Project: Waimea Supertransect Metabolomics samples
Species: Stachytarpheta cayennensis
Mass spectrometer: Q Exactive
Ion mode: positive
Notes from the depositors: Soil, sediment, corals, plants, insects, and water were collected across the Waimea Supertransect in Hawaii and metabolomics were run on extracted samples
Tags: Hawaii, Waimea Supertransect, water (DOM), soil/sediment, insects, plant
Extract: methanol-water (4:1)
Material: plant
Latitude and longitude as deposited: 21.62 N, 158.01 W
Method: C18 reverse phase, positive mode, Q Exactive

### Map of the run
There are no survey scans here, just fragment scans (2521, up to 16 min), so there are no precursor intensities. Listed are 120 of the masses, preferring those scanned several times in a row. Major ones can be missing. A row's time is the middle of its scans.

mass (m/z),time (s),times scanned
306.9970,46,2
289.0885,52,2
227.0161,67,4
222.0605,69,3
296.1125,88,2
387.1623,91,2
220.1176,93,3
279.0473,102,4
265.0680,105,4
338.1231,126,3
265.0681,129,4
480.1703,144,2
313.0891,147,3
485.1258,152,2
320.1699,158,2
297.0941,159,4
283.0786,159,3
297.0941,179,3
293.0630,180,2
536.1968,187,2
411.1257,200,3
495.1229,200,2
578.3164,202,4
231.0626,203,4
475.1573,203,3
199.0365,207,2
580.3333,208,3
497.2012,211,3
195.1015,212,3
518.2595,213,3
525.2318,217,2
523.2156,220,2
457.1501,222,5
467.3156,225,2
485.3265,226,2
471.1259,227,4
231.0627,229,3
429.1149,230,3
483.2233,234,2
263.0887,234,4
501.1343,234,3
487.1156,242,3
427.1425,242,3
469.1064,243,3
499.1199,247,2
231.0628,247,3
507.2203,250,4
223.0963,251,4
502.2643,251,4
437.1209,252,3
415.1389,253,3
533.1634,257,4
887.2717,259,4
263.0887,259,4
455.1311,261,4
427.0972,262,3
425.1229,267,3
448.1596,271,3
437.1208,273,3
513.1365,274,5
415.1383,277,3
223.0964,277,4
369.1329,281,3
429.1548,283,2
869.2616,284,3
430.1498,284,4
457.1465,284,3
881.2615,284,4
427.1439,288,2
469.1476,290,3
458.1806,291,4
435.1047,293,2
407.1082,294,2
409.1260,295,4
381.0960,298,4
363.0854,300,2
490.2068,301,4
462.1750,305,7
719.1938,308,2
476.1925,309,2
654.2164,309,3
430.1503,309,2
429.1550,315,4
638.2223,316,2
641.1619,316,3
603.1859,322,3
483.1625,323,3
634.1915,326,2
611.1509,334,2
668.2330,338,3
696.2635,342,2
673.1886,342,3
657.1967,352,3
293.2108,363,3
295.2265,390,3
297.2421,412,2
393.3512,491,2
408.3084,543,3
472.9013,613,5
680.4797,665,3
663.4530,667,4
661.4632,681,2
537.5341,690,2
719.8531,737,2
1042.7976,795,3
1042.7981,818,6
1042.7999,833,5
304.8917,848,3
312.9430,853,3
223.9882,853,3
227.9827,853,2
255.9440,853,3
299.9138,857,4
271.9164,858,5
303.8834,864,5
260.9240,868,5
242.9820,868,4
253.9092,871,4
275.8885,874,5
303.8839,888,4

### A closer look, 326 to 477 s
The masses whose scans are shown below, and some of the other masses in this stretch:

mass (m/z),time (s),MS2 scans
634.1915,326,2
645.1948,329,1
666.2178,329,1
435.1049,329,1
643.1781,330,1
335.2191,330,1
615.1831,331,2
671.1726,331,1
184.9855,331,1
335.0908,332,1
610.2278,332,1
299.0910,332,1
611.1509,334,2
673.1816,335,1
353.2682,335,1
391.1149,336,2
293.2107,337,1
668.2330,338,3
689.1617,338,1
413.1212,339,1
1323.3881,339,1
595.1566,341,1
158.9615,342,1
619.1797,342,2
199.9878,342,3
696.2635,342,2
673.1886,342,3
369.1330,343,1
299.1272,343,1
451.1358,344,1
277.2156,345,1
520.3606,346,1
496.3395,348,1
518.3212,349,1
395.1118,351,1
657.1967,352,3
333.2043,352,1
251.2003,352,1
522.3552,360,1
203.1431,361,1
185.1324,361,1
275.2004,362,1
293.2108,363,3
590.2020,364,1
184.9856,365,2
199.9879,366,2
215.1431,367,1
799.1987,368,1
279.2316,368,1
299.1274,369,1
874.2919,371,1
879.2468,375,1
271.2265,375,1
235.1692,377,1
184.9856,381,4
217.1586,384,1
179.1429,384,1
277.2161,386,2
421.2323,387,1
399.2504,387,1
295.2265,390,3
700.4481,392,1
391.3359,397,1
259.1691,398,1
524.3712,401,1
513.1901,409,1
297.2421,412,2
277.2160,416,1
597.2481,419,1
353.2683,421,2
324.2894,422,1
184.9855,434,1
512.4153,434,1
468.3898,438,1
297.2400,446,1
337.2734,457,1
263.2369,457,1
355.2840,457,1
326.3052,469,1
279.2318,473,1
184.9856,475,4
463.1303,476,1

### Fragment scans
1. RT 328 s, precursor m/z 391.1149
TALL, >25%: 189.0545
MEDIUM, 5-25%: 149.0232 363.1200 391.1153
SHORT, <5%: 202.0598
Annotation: Composition C21H20NaO6+; not identified further. Another ion of the same compound would help confirm this.
Assigned peaks: 391.1153 = precursor; 363.1200 = C20H20NaO5+ (CO lost); 189.0545 = C11H9O3+; 149.0232 = C8H5O3+

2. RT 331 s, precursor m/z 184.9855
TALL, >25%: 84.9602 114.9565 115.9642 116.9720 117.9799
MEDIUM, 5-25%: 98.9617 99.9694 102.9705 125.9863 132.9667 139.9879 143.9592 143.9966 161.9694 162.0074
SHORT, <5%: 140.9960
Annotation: Likely inorganic or metal-containing ion.

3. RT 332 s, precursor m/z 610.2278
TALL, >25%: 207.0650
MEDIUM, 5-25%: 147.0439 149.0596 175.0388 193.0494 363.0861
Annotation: Ion formula probably C32H36NO11+.
Assigned peaks: 363.0861 = C21H15O6+; 207.0650 = C11H11O4+; 193.0494 = C10H9O4+; 175.0388 = C10H7O3+; 149.0596 = C9H9O2+; 147.0439 = C9H7O2+

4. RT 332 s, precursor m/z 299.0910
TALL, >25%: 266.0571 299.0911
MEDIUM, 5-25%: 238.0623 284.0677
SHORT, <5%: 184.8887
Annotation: 5-hydroxy-6,7-dimethoxyflavone, C17H14O5, [M+H]+, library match (level 2). SMILES COc1cc2oc(-c3ccccc3)cc(=O)c2c(O)c1OC. Belongs to Phenylpropanoids and polyketides / Flavonoids.
Assigned peaks: 299.0911 = precursor; 284.0677 = C16H12O5+•; 266.0571 = C16H10O4+•; 238.0623 = C15H10O3+•

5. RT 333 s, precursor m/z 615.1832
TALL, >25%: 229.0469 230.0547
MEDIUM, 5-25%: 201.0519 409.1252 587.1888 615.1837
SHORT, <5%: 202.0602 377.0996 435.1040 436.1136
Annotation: Ion formula probably C32H32NaO11+.
Assigned peaks: 615.1837 = precursor; 587.1888 = C31H32NaO10+ (CO lost); 409.1252 = C21H22NaO7+; 377.0996 = C20H18NaO6+; 230.0547 = C11H11NaO4+•; 229.0469 = C11H10NaO4+; 201.0519 = C10H10NaO3+

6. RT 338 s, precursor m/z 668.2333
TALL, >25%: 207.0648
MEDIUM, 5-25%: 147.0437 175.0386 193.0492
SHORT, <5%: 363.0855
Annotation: Ion formula probably C34H38NO13+.
Assigned peaks: 207.0648 = C11H11O4+; 193.0492 = C10H9O4+; 175.0386 = C10H7O3+; 147.0437 = C9H7O2+

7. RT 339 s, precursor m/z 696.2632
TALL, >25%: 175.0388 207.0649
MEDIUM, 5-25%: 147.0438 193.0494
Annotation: Tentative formulas, best first: C29H47NO16P+ 0.17. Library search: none.

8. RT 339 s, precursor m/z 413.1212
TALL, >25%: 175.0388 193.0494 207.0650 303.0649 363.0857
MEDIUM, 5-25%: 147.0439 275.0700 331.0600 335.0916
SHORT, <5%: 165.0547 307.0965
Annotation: Ion formula probably C22H21O8+.
Assigned peaks: 335.0916 = C20H15O5+ (C2H6O3 lost); 331.0600 = C20H11O5+; 307.0965 = C19H15O4+; 303.0649 = C19H11O4+; 275.0700 = C18H11O3+; 207.0650 = C11H11O4+; 193.0494 = C10H9O4+; 175.0388 = C10H7O3+; 165.0547 = C9H9O3+; 147.0439 = C9H7O2+

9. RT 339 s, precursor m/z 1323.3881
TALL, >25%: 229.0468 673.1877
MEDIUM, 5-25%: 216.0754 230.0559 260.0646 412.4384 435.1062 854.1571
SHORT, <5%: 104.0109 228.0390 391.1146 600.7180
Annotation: Ion formula probably C68H68NaO26+. Much of the strong signal is not assigned to this ion.

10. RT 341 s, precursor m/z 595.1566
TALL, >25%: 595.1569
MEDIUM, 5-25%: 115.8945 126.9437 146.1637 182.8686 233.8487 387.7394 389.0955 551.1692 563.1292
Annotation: Ion formula probably C32H28NaO10+. A better scan would help confirm this.

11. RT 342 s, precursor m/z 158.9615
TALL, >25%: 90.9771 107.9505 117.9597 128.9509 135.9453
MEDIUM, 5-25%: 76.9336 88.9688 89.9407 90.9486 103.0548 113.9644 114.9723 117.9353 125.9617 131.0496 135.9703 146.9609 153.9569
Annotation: Likely salt cluster ion.

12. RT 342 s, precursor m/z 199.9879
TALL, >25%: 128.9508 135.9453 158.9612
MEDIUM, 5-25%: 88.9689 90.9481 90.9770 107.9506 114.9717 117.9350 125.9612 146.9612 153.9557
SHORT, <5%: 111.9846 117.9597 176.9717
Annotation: Likely inorganic or metal-containing ion.

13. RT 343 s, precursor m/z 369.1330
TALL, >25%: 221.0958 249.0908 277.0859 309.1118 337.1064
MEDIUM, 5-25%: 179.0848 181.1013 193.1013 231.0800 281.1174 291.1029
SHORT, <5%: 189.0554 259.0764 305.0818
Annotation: C21H21O6+; most likely C21H20O6 as [M+H]+. No structure assigned.
Assigned peaks: 309.1118 = C19H17O4+ (C2H4O2 lost); 305.0818 = C19H13O4+; 291.1029 = C19H15O3+ (C2H6O3 lost); 281.1174 = C18H17O3+ (C3H4O3 lost); 277.0859 = C18H13O3+ (C3H8O3 lost); 259.0764 = C18H11O2+; 249.0908 = C17H13O2+; 231.0800 = C17H11O+; 221.0958 = C16H13O+; 193.1013 = C15H13+; 189.0554 = C11H9O3+; 181.1013 = C14H13+

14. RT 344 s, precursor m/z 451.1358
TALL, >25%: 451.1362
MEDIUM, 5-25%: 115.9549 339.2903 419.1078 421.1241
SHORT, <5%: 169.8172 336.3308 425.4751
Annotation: Ion formula probably C23H24NaO8+. A better scan would help confirm this.

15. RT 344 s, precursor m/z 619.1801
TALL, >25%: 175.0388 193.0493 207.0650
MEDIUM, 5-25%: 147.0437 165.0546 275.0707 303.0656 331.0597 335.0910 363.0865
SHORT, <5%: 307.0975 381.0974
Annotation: Ion formula probably C33H31O12+.
Assigned peaks: 381.0974 = C21H17O7+; 363.0865 = C21H15O6+; 335.0910 = C20H15O5+; 331.0597 = C20H11O5+; 307.0975 = C19H15O4+; 303.0656 = C19H11O4+; 275.0707 = C18H11O3+; 207.0650 = C11H11O4+; 193.0493 = C10H9O4+; 175.0388 = C10H7O3+; 165.0546 = C9H9O3+; 147.0437 = C9H7O2+

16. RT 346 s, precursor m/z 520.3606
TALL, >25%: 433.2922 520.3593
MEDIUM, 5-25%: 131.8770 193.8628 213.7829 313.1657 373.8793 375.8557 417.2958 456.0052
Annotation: Ion formula probably C28H51NNaO6+. A better scan would help confirm this.
Assigned peaks: 520.3593 = precursor; 433.2922 = C24H42NaO5+ (C4H9NO lost); 313.1657 = C16H25O6+

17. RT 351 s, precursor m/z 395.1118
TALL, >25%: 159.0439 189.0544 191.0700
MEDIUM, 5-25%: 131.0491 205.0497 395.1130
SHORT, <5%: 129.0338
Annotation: Ion formula probably C22H19O7+.
Assigned peaks: 395.1130 = precursor; 205.0497 = C11H9O4+; 191.0700 = C11H11O3+; 189.0544 = C11H9O3+; 159.0439 = C10H7O2+; 131.0491 = C9H7O+; 129.0338 = C9H5O+
Possible structures for C22H18O7 [M+H]+ (probability): COC1CC(=O)c2cccc3c2C12Oc1cccc4c1C(O3)(O2)C(OC)CC4=O (in silico) (10%); something else (90%)

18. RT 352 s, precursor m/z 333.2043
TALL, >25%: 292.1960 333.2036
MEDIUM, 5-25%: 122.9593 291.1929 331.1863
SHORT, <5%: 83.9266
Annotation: Ion formula probably C18H30NaO4+. Another ion of the same compound would help confirm this.

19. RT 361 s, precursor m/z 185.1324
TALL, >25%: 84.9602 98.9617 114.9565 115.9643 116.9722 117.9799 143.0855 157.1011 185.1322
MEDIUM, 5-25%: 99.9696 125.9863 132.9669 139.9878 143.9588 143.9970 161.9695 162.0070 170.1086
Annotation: Ion formula probably C14H17+. A better scan would help confirm this. Much of the strong signal is not assigned to this ion.

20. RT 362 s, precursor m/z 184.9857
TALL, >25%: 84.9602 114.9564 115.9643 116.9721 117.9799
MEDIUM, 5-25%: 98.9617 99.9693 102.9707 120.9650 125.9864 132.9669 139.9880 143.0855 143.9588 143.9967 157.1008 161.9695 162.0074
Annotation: Likely inorganic or metal-containing ion.

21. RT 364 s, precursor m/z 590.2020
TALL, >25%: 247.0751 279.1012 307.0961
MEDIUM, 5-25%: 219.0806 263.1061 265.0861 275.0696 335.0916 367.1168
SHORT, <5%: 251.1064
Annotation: Ion formula probably C32H32NO10+.
Assigned peaks: 335.0916 = C20H15O5+; 307.0961 = C19H15O4+; 279.1012 = C18H15O3+; 265.0861 = C17H13O3+; 263.1061 = C18H15O2+; 251.1064 = C17H15O2+; 247.0751 = C17H11O2+; 219.0806 = C16H11O+

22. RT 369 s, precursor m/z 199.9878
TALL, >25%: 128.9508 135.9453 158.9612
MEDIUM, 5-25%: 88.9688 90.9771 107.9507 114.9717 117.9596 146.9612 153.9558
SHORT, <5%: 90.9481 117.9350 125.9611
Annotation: Likely inorganic or metal-containing ion.

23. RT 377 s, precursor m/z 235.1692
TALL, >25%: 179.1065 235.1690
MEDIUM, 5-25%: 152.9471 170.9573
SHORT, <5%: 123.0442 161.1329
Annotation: [M+H]+ of C15H22O2; best candidate, uncertain: 3,5-Ditert-butyl-4-hydroxybenzaldehyde, CC(C)(C)c1cc(C=O)cc(C(C)(C)C)c1O.
Assigned peaks: 235.1690 = precursor; 179.1065 = C11H15O2+ (C4H8 lost); 161.1329 = C12H17+ (C3H6O2 lost); 123.0442 = C7H7O2+
Possible structures for C15H22O2 [M+H]+ (probability): 3,5-Ditert-butyl-4-hydroxybenzaldehyde, CC(C)(C)c1cc(C=O)cc(C(C)(C)C)c1O (63%); 3,5-Di-tert-butylsalicylaldehyde, CC(C)(C)c1cc(C=O)c(O)c(C(C)(C)C)c1 (16%); something else (21%)

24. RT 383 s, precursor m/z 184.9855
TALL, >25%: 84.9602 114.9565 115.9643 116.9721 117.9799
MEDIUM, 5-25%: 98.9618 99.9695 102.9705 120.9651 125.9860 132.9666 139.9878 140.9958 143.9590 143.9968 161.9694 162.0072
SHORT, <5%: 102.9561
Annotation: Likely inorganic or metal-containing ion.

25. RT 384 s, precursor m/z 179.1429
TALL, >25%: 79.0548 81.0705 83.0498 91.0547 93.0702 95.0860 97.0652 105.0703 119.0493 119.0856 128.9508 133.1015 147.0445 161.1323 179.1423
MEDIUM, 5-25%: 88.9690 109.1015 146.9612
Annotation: Composition C12H19O+; not identified further.
Assigned peaks: 179.1423 = precursor; 161.1323 = C12H17+ (H2O lost); 133.1015 = C10H13+ (C2H6O lost); 119.0856 = C9H11+ (C3H8O lost); 109.1015 = C8H13+ (C4H6O lost); 105.0703 = C8H9+ (C4H10O lost); 97.0652 = C6H9O+ (C6H10 lost); 95.0860 = C7H11+ (C5H8O lost); 93.0702 = C7H9+ (C5H10O lost); 91.0547 = C7H7+ (C5H12O lost); 83.0498 = C5H7O+ (C7H12 lost); 81.0705 = C6H9+ (C6H10O lost); 79.0548 = C6H7+

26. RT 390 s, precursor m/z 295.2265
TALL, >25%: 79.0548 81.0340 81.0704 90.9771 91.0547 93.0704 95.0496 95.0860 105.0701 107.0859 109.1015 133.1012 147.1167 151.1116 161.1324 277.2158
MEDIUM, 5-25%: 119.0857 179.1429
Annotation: A weak lead: FA 18:3;O, C18H30O3, [M+H]+.
Assigned peaks: 277.2158 = C18H29O2+ (H2O lost); 179.1429 = C12H19O+; 161.1324 = C12H17+; 151.1116 = C10H15O+; 147.1167 = C11H15+; 133.1012 = C10H13+; 119.0857 = C9H11+; 109.1015 = C8H13+; 107.0859 = C8H11+; 105.0701 = C8H9+; 95.0860 = C7H11+; 95.0496 = C6H7O+; 93.0704 = C7H9+; 91.0547 = C7H7+; 81.0704 = C6H9+; 81.0340 = C5H5O+; 79.0548 = C6H7+

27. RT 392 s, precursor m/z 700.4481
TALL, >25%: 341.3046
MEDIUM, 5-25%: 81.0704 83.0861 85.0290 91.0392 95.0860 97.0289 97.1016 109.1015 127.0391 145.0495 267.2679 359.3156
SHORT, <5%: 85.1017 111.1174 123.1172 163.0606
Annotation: Ion formula probably C33H66NO14+.
Assigned peaks: 359.3156 = C21H43O4+; 341.3046 = C21H41O3+; 267.2679 = C18H35O+; 163.0606 = C6H11O5+; 145.0495 = C6H9O4+; 127.0391 = C6H7O3+; 123.1172 = C9H15+; 111.1174 = C8H15+; 109.1015 = C8H13+; 97.1016 = C7H13+; 97.0289 = C5H5O2+; 95.0860 = C7H11+; 91.0392 = C3H7O3+; 85.1017 = C6H13+; 85.0290 = C4H5O2+; 83.0861 = C6H11+; 81.0704 = C6H9+

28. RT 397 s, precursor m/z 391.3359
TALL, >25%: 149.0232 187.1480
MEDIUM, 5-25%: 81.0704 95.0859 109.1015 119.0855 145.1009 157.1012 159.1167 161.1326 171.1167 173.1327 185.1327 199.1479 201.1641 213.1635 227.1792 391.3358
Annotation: Ion formula probably C29H43+. May be an in-source fragment.
Assigned peaks: 391.3358 = precursor; 227.1792 = C17H23+; 213.1635 = C16H21+; 201.1641 = C15H21+; 199.1479 = C15H19+; 187.1480 = C14H19+; 185.1327 = C14H17+; 173.1327 = C13H17+; 171.1167 = C13H15+; 161.1326 = C12H17+; 159.1167 = C12H15+; 157.1012 = C12H13+; 145.1009 = C11H13+; 119.0855 = C9H11+; 109.1015 = C8H13+; 95.0859 = C7H11+; 81.0704 = C6H9+

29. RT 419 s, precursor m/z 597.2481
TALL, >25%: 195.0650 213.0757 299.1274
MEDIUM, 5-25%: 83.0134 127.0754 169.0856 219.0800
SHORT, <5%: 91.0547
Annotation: The ion at 299.1274 would be the monomer if this is a proton-bound dimer. By mass alone: 127.0754 C7H11O2+, 83.0134 C4H3O2+. No formula scored well. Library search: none.

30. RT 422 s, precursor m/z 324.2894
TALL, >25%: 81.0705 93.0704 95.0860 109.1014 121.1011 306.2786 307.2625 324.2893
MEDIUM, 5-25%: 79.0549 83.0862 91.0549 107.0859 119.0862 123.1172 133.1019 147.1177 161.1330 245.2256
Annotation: Composition C20H38NO2+; not identified further.
Assigned peaks: 324.2893 = precursor; 161.1330 = C12H17+; 147.1177 = C11H15+; 133.1019 = C10H13+; 123.1172 = C9H15+; 121.1011 = C9H13+; 119.0862 = C9H11+; 109.1014 = C8H13+; 107.0859 = C8H11+; 95.0860 = C7H11+; 93.0704 = C7H9+; 91.0549 = C7H7+; 83.0862 = C6H11+; 81.0705 = C6H9+; 79.0549 = C6H7+

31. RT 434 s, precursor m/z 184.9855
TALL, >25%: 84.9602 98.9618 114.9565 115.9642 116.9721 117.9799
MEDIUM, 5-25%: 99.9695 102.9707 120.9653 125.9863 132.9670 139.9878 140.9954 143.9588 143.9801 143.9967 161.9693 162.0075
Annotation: Likely inorganic or metal-containing ion.

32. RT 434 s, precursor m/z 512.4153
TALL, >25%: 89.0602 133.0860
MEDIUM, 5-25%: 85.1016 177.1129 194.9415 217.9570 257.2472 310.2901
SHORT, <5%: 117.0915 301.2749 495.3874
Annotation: Tentatively Dodecylheptaglycol, CCCCCCCCCCCCOCCOCCOCCOCCOCCOCCOCCO or a related isomer (C26H54O8, [M+NH4]+).
Assigned peaks: 257.2472 = C16H33O2+; 177.1129 = C8H17O4+; 133.0860 = C6H13O3+; 117.0915 = C6H13O2+; 89.0602 = C4H9O2+; 85.1016 = C6H13+

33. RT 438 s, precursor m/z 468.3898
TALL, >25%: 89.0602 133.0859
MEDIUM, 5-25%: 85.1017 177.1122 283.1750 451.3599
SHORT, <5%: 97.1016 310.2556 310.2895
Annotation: C24H54NO7+; most likely C24H50O7 as [M+NH4]+. No structure assigned.
Assigned peaks: 283.1750 = C12H27O7+; 97.1016 = C7H13+; 85.1017 = C6H13+
Possible structures for C24H50O7 [M+NH4]+ (probability): Hexaethylene glycol monododecyl ether, CCCCCCCCCCCCOCCOCCOCCOCCOCCOCCO (38%); CCCCCCCCCCC(C)OCCOCCOCCOCCOCCOCCO (in silico) (5%); something else (57%)

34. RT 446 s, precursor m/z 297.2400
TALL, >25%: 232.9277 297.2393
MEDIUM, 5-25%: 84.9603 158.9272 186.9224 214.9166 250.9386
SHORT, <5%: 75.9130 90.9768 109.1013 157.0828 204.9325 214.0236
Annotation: Likely inorganic or metal-containing ion.

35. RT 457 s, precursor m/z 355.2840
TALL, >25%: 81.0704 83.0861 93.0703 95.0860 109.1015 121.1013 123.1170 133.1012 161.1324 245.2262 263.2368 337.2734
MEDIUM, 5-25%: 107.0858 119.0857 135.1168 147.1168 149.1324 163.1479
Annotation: C21H39O4+; most likely C21H38O4 as [M+H]+. No structure assigned.
Assigned peaks: 337.2734 = C21H37O3+ (H2O lost); 263.2368 = C18H31O+ (C3H8O3 lost); 245.2262 = C18H29+; 163.1479 = C12H19+; 161.1324 = C12H17+; 149.1324 = C11H17+; 147.1168 = C11H15+; 135.1168 = C10H15+; 133.1012 = C10H13+; 123.1170 = C9H15+; 121.1013 = C9H13+; 119.0857 = C9H11+; 109.1015 = C8H13+; 107.0858 = C8H11+; 95.0860 = C7H11+; 93.0703 = C7H9+; 83.0861 = C6H11+; 81.0704 = C6H9+

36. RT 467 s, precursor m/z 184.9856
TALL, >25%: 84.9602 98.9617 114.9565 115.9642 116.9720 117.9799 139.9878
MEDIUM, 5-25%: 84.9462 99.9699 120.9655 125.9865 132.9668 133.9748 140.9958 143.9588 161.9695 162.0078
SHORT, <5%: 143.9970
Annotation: Likely inorganic or metal-containing ion.

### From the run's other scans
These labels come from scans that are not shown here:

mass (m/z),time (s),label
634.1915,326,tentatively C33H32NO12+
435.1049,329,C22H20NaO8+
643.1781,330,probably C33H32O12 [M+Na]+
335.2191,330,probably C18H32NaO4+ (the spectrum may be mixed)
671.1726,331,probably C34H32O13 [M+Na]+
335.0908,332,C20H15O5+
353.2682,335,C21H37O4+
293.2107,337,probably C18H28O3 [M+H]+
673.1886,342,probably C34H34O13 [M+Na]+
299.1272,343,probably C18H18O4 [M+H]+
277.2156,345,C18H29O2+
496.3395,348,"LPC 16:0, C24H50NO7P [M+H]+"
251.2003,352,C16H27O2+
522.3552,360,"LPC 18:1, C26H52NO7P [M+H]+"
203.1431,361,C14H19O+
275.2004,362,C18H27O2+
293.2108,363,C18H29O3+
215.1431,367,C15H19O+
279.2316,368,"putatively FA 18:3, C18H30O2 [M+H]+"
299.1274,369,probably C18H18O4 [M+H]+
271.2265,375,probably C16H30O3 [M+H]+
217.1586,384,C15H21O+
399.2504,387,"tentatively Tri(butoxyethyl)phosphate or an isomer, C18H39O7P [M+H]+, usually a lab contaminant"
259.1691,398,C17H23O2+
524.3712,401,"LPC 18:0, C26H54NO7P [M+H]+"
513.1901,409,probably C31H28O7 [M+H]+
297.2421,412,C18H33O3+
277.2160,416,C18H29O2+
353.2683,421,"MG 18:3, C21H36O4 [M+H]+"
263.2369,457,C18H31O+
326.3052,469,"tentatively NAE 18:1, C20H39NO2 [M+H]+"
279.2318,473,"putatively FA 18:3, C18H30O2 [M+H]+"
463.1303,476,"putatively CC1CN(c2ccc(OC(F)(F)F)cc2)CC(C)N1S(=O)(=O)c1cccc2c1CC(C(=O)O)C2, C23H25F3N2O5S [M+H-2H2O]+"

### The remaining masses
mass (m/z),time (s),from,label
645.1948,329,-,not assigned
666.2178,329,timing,probably [M+NH4]+ of the molecule that gives 671.1726 (C34H32O13)
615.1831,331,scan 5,tentatively C32H32NaO11+
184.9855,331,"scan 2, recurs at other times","probably an inorganic or metal-containing ion (perhaps background, or a peak's tail)"
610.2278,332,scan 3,tentatively C32H36NO11+
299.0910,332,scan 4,"putatively 5-hydroxy-6,7-dimethoxyflavone, C17H14O5 [M+H]+"
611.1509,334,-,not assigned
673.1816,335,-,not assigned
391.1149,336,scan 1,probably C21H20NaO6+
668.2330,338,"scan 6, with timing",probably [M+NH4]+ of the molecule that gives 673.1886 (C34H34O13)
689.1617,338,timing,probably [M+K]+ of the molecule that gives 673.1886 (C34H34O13)
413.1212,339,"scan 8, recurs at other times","tentatively C22H21O8+ (perhaps background, or a peak's tail)"
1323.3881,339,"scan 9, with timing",probably [2M+Na]+ of the molecule that gives 673.1886 (C34H34O13)
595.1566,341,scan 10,tentatively C32H28NaO10+
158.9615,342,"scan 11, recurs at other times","probably a salt cluster ion (perhaps background, or a peak's tail)"
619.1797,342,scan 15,tentatively C33H31O12+
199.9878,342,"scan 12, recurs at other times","probably an inorganic or metal-containing ion (perhaps background, or a peak's tail)"
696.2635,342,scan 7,not assigned
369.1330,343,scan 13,probably C21H20O6 [M+H]+
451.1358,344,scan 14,tentatively C23H24NaO8+
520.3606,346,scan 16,tentatively C28H51NNaO6+
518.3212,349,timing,probably [M+Na]+ of the molecule that gives 496.3395 (LPC 16:0)
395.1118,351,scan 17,tentatively C22H19O7+
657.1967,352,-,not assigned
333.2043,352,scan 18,tentatively C18H30NaO4+
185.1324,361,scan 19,tentatively C14H17+ (the spectrum may be mixed)
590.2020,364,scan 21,tentatively C32H32NO10+
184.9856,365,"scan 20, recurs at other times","probably an inorganic or metal-containing ion (perhaps background, or a peak's tail)"
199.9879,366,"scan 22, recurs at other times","probably an inorganic or metal-containing ion (perhaps background, or a peak's tail)"
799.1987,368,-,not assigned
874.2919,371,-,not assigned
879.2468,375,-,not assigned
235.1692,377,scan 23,"tentatively 3,5-Ditert-butyl-4-hydroxybenzaldehyde, C15H22O2 [M+H]+, usually a lab contaminant"
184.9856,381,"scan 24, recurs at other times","probably an inorganic or metal-containing ion (perhaps background, or a peak's tail)"
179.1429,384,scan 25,C12H19O+
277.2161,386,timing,probably [M+H-H2O]+ of the molecule that gives 295.2265 (tentatively FA 18:3;O)
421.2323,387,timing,"probably [M+Na]+ of the molecule that gives 399.2504 (tentatively Tri(butoxyethyl)phosphate or an isomer), usually a lab contaminant"
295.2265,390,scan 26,"tentatively FA 18:3;O, C18H30O3 [M+H]+"
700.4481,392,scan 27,tentatively C33H66NO14+
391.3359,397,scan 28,tentatively C29H43+
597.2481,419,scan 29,not assigned
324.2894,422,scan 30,C20H38NO2+
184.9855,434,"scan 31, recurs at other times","probably an inorganic or metal-containing ion (perhaps background, or a peak's tail)"
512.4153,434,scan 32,"tentatively Dodecylheptaglycol or an isomer, C26H54O8 [M+NH4]+, usually a lab contaminant"
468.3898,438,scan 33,probably C24H50O7 [M+NH4]+
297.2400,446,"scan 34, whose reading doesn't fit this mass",not assigned
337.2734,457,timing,probably [M+H-H2O]+ of the molecule that gives 355.2840 (C21H38O4)
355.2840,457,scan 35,probably C21H38O4 [M+H]+
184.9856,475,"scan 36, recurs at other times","probably an inorganic or metal-containing ion (perhaps background, or a peak's tail)"

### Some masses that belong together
- At 331 s, 2 masses probably come from one molecule, C34H32O13: 671.1726 [M+Na]+ and 666.2178 [M+NH4]+.
- At 342 s, 4 masses probably come from one molecule, C34H34O13: 673.1886 [M+Na]+, 668.2330 [M+NH4]+, 689.1617 [M+K]+ and 1323.3881 [2M+Na]+.
- At 348 s, 2 masses probably come from one molecule, LPC 16:0 (C24H50NO7P): 496.3395 [M+H]+ and 518.3212 [M+Na]+.
- At 387 s, 2 masses probably come from one molecule, tentatively Tri(butoxyethyl)phosphate or an isomer (C18H39O7P), usually a lab contaminant: 399.2504 [M+H]+ and 421.2323 [M+Na]+.
- At 390 s, 2 masses probably come from one molecule, tentatively FA 18:3;O (C18H30O3): 295.2265 [M+H]+ and 277.2161 [M+H-H2O]+.
- At 457 s, 2 masses probably come from one molecule, C21H38O4: 355.2840 [M+H]+ and 337.2734 [M+H-H2O]+.